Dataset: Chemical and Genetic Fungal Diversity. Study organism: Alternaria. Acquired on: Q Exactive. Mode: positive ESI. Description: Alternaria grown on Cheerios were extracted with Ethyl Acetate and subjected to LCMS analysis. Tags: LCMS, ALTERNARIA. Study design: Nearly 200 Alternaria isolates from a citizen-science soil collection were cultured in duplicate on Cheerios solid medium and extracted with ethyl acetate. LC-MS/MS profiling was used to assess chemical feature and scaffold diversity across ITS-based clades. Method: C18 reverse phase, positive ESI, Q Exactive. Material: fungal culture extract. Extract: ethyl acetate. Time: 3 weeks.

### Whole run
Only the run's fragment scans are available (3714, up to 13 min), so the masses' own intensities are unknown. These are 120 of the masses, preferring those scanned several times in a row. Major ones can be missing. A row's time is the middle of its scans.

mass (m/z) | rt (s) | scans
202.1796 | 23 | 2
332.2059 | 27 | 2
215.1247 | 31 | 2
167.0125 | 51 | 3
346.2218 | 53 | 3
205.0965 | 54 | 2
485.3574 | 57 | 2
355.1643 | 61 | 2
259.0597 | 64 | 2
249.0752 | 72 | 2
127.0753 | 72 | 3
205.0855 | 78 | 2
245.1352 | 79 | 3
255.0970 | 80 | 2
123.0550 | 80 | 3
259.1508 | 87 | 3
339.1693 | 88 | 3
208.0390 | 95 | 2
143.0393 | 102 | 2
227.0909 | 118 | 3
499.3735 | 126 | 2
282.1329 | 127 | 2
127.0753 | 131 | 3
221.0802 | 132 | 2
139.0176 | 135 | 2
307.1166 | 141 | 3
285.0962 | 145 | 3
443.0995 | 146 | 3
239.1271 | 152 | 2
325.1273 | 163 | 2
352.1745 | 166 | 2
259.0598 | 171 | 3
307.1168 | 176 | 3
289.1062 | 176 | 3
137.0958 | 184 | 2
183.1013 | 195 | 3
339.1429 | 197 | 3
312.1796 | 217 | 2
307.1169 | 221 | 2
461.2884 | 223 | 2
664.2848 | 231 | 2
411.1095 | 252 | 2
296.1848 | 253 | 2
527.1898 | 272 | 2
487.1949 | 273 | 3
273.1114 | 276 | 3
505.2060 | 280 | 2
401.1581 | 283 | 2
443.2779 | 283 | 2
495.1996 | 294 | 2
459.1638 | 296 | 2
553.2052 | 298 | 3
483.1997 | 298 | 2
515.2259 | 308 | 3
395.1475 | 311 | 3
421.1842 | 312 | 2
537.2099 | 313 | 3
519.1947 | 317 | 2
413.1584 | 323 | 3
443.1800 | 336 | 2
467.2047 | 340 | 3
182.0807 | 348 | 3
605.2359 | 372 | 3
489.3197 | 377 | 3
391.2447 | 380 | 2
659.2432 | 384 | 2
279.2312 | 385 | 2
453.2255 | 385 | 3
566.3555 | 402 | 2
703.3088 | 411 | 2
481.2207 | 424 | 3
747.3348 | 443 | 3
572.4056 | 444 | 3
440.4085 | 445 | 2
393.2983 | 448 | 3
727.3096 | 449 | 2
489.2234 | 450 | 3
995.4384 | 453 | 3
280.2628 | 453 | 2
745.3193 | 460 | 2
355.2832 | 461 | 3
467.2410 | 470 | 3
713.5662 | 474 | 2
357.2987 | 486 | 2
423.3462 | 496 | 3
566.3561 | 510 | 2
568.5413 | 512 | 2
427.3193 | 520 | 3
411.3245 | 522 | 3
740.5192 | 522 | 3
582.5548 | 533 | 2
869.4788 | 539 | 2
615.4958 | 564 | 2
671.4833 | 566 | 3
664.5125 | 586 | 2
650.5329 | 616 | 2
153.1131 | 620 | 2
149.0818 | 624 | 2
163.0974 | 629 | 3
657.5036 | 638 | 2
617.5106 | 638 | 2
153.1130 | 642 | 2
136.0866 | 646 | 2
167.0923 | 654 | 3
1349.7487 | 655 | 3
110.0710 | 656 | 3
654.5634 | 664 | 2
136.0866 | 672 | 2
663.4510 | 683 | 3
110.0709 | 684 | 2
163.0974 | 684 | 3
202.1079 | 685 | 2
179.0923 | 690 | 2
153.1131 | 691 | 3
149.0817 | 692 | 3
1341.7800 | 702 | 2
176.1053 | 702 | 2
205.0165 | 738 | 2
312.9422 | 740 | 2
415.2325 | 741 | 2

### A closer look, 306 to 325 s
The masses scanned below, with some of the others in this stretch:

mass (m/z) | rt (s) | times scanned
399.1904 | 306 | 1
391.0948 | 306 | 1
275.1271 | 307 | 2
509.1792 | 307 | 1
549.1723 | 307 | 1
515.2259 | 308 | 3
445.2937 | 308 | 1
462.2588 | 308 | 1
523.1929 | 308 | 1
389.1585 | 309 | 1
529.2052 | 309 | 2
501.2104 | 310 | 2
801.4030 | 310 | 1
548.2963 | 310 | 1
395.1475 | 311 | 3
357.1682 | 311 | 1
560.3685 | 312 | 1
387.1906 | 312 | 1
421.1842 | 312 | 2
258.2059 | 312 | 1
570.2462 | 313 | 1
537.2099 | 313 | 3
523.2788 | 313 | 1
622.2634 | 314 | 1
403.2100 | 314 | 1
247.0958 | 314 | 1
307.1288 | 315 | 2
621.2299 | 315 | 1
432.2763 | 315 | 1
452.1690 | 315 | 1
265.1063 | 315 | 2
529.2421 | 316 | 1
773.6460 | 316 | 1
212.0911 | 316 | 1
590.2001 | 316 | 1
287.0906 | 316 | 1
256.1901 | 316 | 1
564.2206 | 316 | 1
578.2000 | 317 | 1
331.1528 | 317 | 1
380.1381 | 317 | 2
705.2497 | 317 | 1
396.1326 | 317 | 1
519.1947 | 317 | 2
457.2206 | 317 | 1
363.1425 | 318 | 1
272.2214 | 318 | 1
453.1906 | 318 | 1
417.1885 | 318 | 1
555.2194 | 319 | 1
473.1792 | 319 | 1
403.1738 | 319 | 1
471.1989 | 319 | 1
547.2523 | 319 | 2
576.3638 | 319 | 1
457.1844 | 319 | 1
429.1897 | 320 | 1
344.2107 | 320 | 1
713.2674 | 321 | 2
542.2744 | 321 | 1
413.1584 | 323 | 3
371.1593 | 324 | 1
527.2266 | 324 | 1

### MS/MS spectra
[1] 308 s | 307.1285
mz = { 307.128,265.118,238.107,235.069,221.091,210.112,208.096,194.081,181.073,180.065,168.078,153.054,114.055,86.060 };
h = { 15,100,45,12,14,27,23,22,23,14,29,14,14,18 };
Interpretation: Formula candidates: C15H19N2O5+ 0.33. Losses from the precursor: C2H2O to 265.118. By mass alone: 153.054 C8H9O3+, 114.055 C5H8NO2+, 86.060 C4H8NO+.

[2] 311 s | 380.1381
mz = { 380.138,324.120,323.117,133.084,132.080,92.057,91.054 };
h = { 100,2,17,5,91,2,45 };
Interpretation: Likely Benzomalvin B, CN1C(=O)c2ccccc2-n2c(nc3ccccc3c2=O)C1=Cc1ccccc1 (C24H17N3O2, [M+H]+). Confidence 0.73. Likely class: Pyrimidodiazepines.
Peak formulas, by exact mass:
  91.054 C7H7+ benzyl/tropylium
  132.080 C9H10N+
  323.117 C22H15N2O+ (loss of C2H3NO)
  380.138 precursor
Structure candidates for C24H17N3O2 [M+H]+, most likely first:
  0.73 Benzomalvin B, CN1C(=O)c2ccccc2-n2c(nc3ccccc3c2=O)C1=Cc1ccccc1
  0.27 something else

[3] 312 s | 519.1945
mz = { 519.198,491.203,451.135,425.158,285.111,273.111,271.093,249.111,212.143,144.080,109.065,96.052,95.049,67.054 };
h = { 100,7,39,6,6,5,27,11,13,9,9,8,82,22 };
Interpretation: By mass alone: 144.080 C10H10N+, 109.065 C7H9O+, 95.049 C6H7O+, 67.054 C5H7+.

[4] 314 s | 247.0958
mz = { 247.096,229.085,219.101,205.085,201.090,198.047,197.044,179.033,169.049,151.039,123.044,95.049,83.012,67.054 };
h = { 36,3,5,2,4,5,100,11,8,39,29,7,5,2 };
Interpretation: Likely formula C14H14O4 ([M+H]+, ion C14H15O4+).

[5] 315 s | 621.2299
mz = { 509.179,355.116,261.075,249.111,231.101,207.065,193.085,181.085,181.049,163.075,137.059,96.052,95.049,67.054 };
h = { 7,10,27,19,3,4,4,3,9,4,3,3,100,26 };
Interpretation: Formula candidates: C34H37O11+ 0.81; C32H38NaO11+ 0.10. The first would be C34H36O11 as [M+H]+. Assuming C34H37O11+: fragment formulas: 509.179 C28H29O9+, 355.116 C20H19O6+, 261.075 C14H13O5+, 249.111 C14H17O4+, 181.049 C9H9O4+, 163.075 C10H11O2+, 95.049 C6H7O+, 67.054 C5H7+.

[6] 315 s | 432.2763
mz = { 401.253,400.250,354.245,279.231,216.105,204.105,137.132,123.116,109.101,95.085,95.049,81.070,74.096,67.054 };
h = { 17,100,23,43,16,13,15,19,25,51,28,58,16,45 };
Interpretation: Likely formula C22H41NO5S ([M+H]+, ion C22H42NO5S+). Confidence 0.88.
Peak formulas, by exact mass:
  67.054 C5H7+
  74.096 C4H12N+
  81.070 C6H9+
  95.049 C6H7O+
  95.085 C7H11+
  109.101 C8H13+
  123.116 C9H15+
  137.132 C10H17+
  204.105 C9H18NO2S+
  216.105 C10H18NO2S+
  279.231 C18H31O2+
  354.245 C20H36NO2S+ (loss of C2H6O3)
  400.250 C21H38NO4S+ (loss of CH4O)

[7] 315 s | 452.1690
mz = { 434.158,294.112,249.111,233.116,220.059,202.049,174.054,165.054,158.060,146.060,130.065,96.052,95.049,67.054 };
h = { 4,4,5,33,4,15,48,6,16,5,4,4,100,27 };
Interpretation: Ion formula C25H26NO7+; adduct and structure open. Confidence 0.90.
Peak formulas, by exact mass:
  67.054 C5H7+
  95.049 C6H7O+
  146.060 C9H8NO+
  158.060 C10H8NO+
  165.054 C9H9O3+
  174.054 C10H8NO2+
  202.049 C11H8NO3+
  220.059 C11H10NO4+
  233.116 C14H17O3+
  249.111 C14H17O4+

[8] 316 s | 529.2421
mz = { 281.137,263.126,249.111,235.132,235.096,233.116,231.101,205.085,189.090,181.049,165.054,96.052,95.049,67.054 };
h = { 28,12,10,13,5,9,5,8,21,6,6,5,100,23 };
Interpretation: Ion formula C29H37O9+; adduct and structure open. Another ion of the same compound would help confirm this. Confidence 0.93.
Peak formulas, by exact mass:
  67.054 C5H7+
  95.049 C6H7O+
  165.054 C9H9O3+
  181.049 C9H9O4+
  189.090 C12H13O2+
  205.085 C12H13O3+
  231.101 C14H15O3+
  233.116 C14H17O3+
  235.096 C13H15O4+
  235.132 C14H19O3+
  249.111 C14H17O4+
  263.126 C15H19O4+
  281.137 C15H21O5+

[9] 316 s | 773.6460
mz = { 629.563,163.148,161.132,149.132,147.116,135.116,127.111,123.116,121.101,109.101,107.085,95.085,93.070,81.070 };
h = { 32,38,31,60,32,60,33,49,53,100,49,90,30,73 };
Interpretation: By mass alone: 163.148 C12H19+, 161.132 C12H17+, 149.132 C11H17+, 147.116 C11H15+, 135.116 C10H15+, 127.111 C8H15O+, 123.116 C9H15+, 121.101 C9H13+, 109.101 C8H13+, 107.085 C8H11+, 95.085 C7H11+, 93.070 C7H9+, 81.070 C6H9+.

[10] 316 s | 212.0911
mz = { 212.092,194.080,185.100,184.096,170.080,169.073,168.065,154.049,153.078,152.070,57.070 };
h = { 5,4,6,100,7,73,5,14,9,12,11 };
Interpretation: Likely formula C10H13NO4 ([M+H]+, ion C10H14NO4+). Confidence 0.96.
Peak formulas, by exact mass:
  57.070 C4H9+
  152.070 C8H10NO2+ (loss of C2H4O2)
  154.049 C7H8NO3+ (loss of C3H6O)
  168.065 C8H10NO3+ (loss of C2H4O)
  169.073 C8H11NO3+•
  170.080 C8H12NO3+ (loss of C2H2O)
  184.096 C9H14NO3+ (loss of CO)
  194.080 C10H12NO3+ (loss of H2O)
  212.092 precursor

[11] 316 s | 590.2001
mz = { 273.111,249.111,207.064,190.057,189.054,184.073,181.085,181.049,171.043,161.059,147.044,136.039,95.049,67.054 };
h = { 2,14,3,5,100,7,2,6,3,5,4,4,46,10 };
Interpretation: Formula candidates: C32H32NO10+ 0.60. Assuming C32H32NO10+: fragment formulas: 249.111 C14H17O4+, 189.054 C11H9O3+, 181.049 C9H9O4+, 161.059 C10H9O2+, 147.044 C9H7O2+, 136.039 C7H6NO2+, 95.049 C6H7O+, 67.054 C5H7+.

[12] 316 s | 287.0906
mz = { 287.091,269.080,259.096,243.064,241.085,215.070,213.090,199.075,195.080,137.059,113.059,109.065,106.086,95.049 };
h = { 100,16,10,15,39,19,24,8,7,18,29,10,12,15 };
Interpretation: Ion formula C16H15O5+; adduct and structure open. Confidence 1.00.
Peak formulas, by exact mass:
  95.049 C6H7O+
  109.065 C7H9O+
  113.059 C6H9O2+
  137.059 C8H9O2+
  195.080 C14H11O+ (loss of C2H4O4)
  199.075 C13H11O2+ (loss of C3H4O3)
  213.090 C14H13O2+ (loss of C2H2O3)
  215.070 C13H11O3+ (loss of C3H4O2)
  241.085 C15H13O3+ (loss of CH2O2)
  243.064 C14H11O4+ (loss of C2H4O)
  259.096 C15H15O4+ (loss of CO)
  269.080 C16H13O4+ (loss of H2O)
  287.091 precursor
Structure candidates for C16H16O6 [M+H-H2O]+, most likely first:
  0.10 Coryoctalactone E, CC(O)CC=CC1=CC(=O)c2c(O)cc(O)cc2CC(=O)O1
  0.90 something else

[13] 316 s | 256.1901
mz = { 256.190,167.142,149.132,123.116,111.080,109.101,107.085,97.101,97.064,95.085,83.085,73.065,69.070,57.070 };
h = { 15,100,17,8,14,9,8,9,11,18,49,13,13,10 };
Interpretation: Ion formula C14H26NO3+; adduct and structure open. Confidence 1.00.
Peak formulas, by exact mass:
  57.070 C4H9+
  69.070 C5H9+
  73.065 C4H9O+
  83.085 C6H11+
  95.085 C7H11+
  97.064 C6H9O+
  97.101 C7H13+
  107.085 C8H11+
  109.101 C8H13+
  111.080 C7H11O+
  123.116 C9H15+
  149.132 C11H17+
  167.142 C11H19O+ (loss of C3H7NO2)
  256.190 precursor

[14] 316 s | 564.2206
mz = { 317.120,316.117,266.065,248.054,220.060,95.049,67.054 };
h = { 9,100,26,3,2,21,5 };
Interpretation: Formula candidates: C29H35NNaO9+ 0.12. By mass alone: 95.049 C6H7O+.

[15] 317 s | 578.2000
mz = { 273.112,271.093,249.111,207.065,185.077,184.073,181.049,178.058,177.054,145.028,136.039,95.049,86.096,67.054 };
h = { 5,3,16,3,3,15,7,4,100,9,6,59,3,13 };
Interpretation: Ion formula C31H32NO10+; adduct and structure open. Confidence 0.92.
Peak formulas, by exact mass:
  67.054 C5H7+
  95.049 C6H7O+
  136.039 C7H6NO2+
  145.028 C9H5O2+
  177.054 C10H9O3+
  181.049 C9H9O4+
  249.111 C14H17O4+
  273.112 C16H17O4+

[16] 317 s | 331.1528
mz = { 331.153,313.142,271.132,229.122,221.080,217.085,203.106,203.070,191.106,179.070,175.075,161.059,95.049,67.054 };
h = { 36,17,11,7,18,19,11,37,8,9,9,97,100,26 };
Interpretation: Ion formula C19H23O5+; adduct and structure open. Confidence 1.00.
Peak formulas, by exact mass:
  67.054 C5H7+
  95.049 C6H7O+
  161.059 C10H9O2+
  175.075 C11H11O2+
  179.070 C10H11O3+
  191.106 C12H15O2+
  203.070 C12H11O3+
  203.106 C13H15O2+
  217.085 C13H13O3+
  221.080 C12H13O4+
  229.122 C15H17O2+
  271.132 C17H19O3+ (loss of C2H4O2)
  313.142 C19H21O4+ (loss of H2O)
  331.153 precursor

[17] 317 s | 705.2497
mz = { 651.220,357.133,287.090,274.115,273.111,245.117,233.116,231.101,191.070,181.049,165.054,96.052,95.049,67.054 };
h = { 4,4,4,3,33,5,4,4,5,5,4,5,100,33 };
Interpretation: Formula candidates: C38H41O13+ 0.44; C36H42NaO13+ 0.15. By mass alone: 95.049 C6H7O+, 67.054 C5H7+.

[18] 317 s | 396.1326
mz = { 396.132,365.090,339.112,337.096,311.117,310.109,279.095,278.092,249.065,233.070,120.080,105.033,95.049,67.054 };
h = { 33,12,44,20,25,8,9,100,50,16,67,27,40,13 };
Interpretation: Formula C24H17N3O3, ion [M+H]+. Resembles 6'-methyl-3-phenylspiro[oxirane-2,7'-quinazolino[3,2-a][1,4]benzodiazepine]-5',13'-dione (n1c2n(c(=O)c3ccccc13)-c1ccccc1C(=O)N(C)C21OC1c1ccccc1) but not peak for peak; possibly an isomer. Class: Organoheterocyclic compounds / Pyrimidodiazepines.
Peak formulas, by exact mass:
  105.033 C7H5O+
  120.080 C8H10N+
  233.070 C15H9N2O+
  249.065 C15H9N2O2+
  278.092 C16H12N3O2+
  311.117 C21H15N2O+ (loss of C3H3NO2)
  337.096 C22H13N2O2+ (loss of C2H5NO)
  339.112 C22H15N2O2+ (loss of C2H3NO)
  365.090 C23H13N2O3+ (loss of CH5N)
  396.132 precursor

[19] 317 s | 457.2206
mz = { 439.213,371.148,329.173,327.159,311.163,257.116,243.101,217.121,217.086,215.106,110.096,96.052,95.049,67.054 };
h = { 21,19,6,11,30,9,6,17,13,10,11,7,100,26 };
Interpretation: Ion formula C26H33O7+; adduct and structure open. Confidence 0.98.
Peak formulas, by exact mass:
  67.054 C5H7+
  95.049 C6H7O+
  215.106 C14H15O2+
  217.086 C13H13O3+
  217.121 C14H17O2+
  243.101 C15H15O3+
  257.116 C16H17O3+
  311.163 C20H23O3+
  327.159 C20H23O4+
  329.173 C20H25O4+
  371.148 C21H23O6+ (loss of C5H10O)

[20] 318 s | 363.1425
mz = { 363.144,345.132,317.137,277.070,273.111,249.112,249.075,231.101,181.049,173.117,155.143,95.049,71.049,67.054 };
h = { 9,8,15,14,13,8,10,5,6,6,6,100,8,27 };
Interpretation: Ion formula C19H23O7+; adduct and structure open. Confidence 1.00.
Peak formulas, by exact mass:
  67.054 C5H7+
  71.049 C4H7O+
  95.049 C6H7O+
  173.117 C9H17O3+
  181.049 C9H9O4+
  231.101 C14H15O3+
  249.075 C13H13O5+
  249.112 C14H17O4+
  273.111 C16H17O4+ (loss of C3H6O3)
  277.070 C14H13O6+ (loss of C5H10O)
  317.137 C18H21O5+ (loss of CH2O2)
  345.132 C19H21O6+ (loss of H2O)
  363.144 precursor

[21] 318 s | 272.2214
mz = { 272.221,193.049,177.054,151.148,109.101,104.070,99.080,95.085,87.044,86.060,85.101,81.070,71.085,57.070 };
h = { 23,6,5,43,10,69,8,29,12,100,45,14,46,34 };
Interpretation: Likely formula C15H29NO3 ([M+H]+, ion C15H30NO3+). Confidence 0.94. Likely class: Carboxylic acids and derivatives.
Peak formulas, by exact mass:
  57.070 C4H9+
  71.085 C5H11+
  81.070 C6H9+
  85.101 C6H13+
  86.060 C4H8NO+
  87.044 C4H7O2+
  95.085 C7H11+
  99.080 C6H11O+
  104.070 C4H10NO2+
  109.101 C8H13+
  151.148 C11H19+
  272.221 precursor

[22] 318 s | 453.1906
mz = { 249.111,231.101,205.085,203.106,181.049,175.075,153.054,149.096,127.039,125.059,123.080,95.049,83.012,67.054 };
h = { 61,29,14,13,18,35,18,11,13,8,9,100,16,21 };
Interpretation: Formula candidates: C26H29O7+ 0.29. By mass alone: 153.054 C8H9O3+, 149.096 C10H13O+, 127.039 C6H7O3+, 125.059 C7H9O2+, 123.080 C8H11O+, 95.049 C6H7O+, 83.012 C4H3O2+, 67.054 C5H7+.

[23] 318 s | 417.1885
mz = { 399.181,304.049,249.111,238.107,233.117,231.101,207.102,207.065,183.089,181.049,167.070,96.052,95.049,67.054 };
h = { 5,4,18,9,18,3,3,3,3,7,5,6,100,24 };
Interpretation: Likely formula C23H28O7 ([M+H]+, ion C23H29O7+). Confidence 0.79.
Peak formulas, by exact mass:
  67.054 C5H7+
  95.049 C6H7O+
  167.070 C9H11O3+
  181.049 C9H9O4+
  233.117 C14H17O3+
  249.111 C14H17O4+
Structure candidates for C23H28O7 [M+H]+, most likely first:
  0.18 JBIR-59, CC=CC=CC(O)=C1C(=O)C(C)=C(O)C2(C)OC3(O)C(C)(O)C(C)=CC(=O)C3(C)C12
  0.82 something else

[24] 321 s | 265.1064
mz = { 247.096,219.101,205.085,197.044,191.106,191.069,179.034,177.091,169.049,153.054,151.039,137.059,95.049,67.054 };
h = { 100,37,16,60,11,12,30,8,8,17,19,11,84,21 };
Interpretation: Ion formula C14H17O5+; adduct and structure open. Confidence 1.00.
Peak formulas, by exact mass:
  67.054 C5H7+
  95.049 C6H7O+
  137.059 C8H9O2+
  151.039 C8H7O3+
  153.054 C8H9O3+
  169.049 C8H9O4+ (loss of C6H8O)
  177.091 C11H13O2+ (loss of C3H4O3)
  179.034 C9H7O4+ (loss of C5H10O)
  191.069 C11H11O3+ (loss of C3H6O2)
  191.106 C12H15O2+ (loss of C2H2O3)
  197.044 C9H9O5+ (loss of C5H8)
  205.085 C12H13O3+ (loss of C2H4O2)
  219.101 C13H15O3+ (loss of CH2O2)
  247.096 C14H15O4+ (loss of H2O)

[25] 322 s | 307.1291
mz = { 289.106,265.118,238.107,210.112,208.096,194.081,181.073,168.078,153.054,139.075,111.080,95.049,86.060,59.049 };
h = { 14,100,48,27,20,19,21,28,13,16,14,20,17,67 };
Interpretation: Ion formula C18H20NaO3+; adduct and structure open. Another ion of the same compound would help confirm this.

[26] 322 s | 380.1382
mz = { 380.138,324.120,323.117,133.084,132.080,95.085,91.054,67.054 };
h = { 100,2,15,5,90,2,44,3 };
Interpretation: Likely Benzomalvin B, CN1C(=O)c2ccccc2-n2c(nc3ccccc3c2=O)C1=Cc1ccccc1 (C24H17N3O2, [M+H]+). Confidence 0.72. Likely class: Pyrimidodiazepines.
Peak formulas, by exact mass:
  91.054 C7H7+ benzyl/tropylium
  132.080 C9H10N+
  323.117 C22H15N2O+ (loss of C2H3NO)
  380.138 precursor
Structure candidates for C24H17N3O2 [M+H]+, most likely first:
  0.72 Benzomalvin B, CN1C(=O)c2ccccc2-n2c(nc3ccccc3c2=O)C1=Cc1ccccc1
  0.28 something else

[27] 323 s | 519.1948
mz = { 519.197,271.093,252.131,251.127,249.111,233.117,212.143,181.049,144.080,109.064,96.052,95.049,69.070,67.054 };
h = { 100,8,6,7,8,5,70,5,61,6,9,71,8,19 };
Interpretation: Tentative composition C28H32NaO8+. A better scan would help confirm this.

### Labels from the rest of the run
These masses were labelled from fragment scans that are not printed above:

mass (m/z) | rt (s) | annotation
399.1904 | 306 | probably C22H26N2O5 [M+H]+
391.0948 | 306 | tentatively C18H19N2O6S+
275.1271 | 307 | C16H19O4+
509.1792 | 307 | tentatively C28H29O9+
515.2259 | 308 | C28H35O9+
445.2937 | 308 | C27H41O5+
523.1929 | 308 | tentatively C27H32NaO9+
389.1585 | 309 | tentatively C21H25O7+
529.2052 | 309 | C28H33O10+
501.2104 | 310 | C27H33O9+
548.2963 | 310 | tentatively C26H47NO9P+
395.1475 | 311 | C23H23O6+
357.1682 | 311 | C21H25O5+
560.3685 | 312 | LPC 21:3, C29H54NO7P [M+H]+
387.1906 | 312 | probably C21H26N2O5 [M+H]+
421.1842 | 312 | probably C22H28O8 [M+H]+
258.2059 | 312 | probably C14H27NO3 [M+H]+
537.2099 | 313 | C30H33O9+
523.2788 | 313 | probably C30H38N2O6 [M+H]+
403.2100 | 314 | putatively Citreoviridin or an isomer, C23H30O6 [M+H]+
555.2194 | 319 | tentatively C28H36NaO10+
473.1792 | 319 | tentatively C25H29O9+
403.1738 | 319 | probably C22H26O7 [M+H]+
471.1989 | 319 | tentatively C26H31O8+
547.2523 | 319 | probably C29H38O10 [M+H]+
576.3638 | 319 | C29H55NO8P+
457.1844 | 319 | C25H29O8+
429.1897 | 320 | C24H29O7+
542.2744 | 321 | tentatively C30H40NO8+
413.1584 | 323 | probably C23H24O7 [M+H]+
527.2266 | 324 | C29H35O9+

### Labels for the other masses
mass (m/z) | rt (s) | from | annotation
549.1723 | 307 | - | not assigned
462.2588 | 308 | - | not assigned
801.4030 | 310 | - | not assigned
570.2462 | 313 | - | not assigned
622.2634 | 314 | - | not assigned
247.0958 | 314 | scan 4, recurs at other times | probably C14H14O4 [M+H]+ (perhaps background, or a peak's tail)
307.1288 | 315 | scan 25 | probably C18H20NaO3+
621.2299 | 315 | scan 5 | not assigned
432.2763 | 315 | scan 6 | probably C22H41NO5S [M+H]+
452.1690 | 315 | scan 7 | C25H26NO7+
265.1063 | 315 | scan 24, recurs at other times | C14H17O5+ (perhaps background, or a peak's tail)
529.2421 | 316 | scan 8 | probably C29H37O9+
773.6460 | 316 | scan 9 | not assigned
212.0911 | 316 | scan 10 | probably C10H13NO4 [M+H]+
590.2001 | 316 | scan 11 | not assigned
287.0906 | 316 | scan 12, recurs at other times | C16H15O5+ (perhaps background, or a peak's tail)
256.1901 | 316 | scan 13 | C14H26NO3+
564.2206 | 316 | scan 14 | not assigned
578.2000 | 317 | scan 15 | C31H32NO10+
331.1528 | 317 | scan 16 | C19H23O5+
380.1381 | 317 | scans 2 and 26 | likely Benzomalvin B, C24H17N3O2 [M+H]+
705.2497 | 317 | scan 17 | not assigned
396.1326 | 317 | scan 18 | tentatively 6'-methyl-3-phenylspiro[oxirane-2,7'-quinazolino[3,2-a][1,4]benzodiazepine]-5',13'-dione or an isomer, C24H17N3O3 [M+H]+
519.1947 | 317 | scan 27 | tentatively C28H32NaO8+
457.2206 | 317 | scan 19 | C26H33O7+
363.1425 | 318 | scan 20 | C19H23O7+
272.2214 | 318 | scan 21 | probably C15H29NO3 [M+H]+
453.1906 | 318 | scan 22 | not assigned
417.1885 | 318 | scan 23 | probably C23H28O7 [M+H]+
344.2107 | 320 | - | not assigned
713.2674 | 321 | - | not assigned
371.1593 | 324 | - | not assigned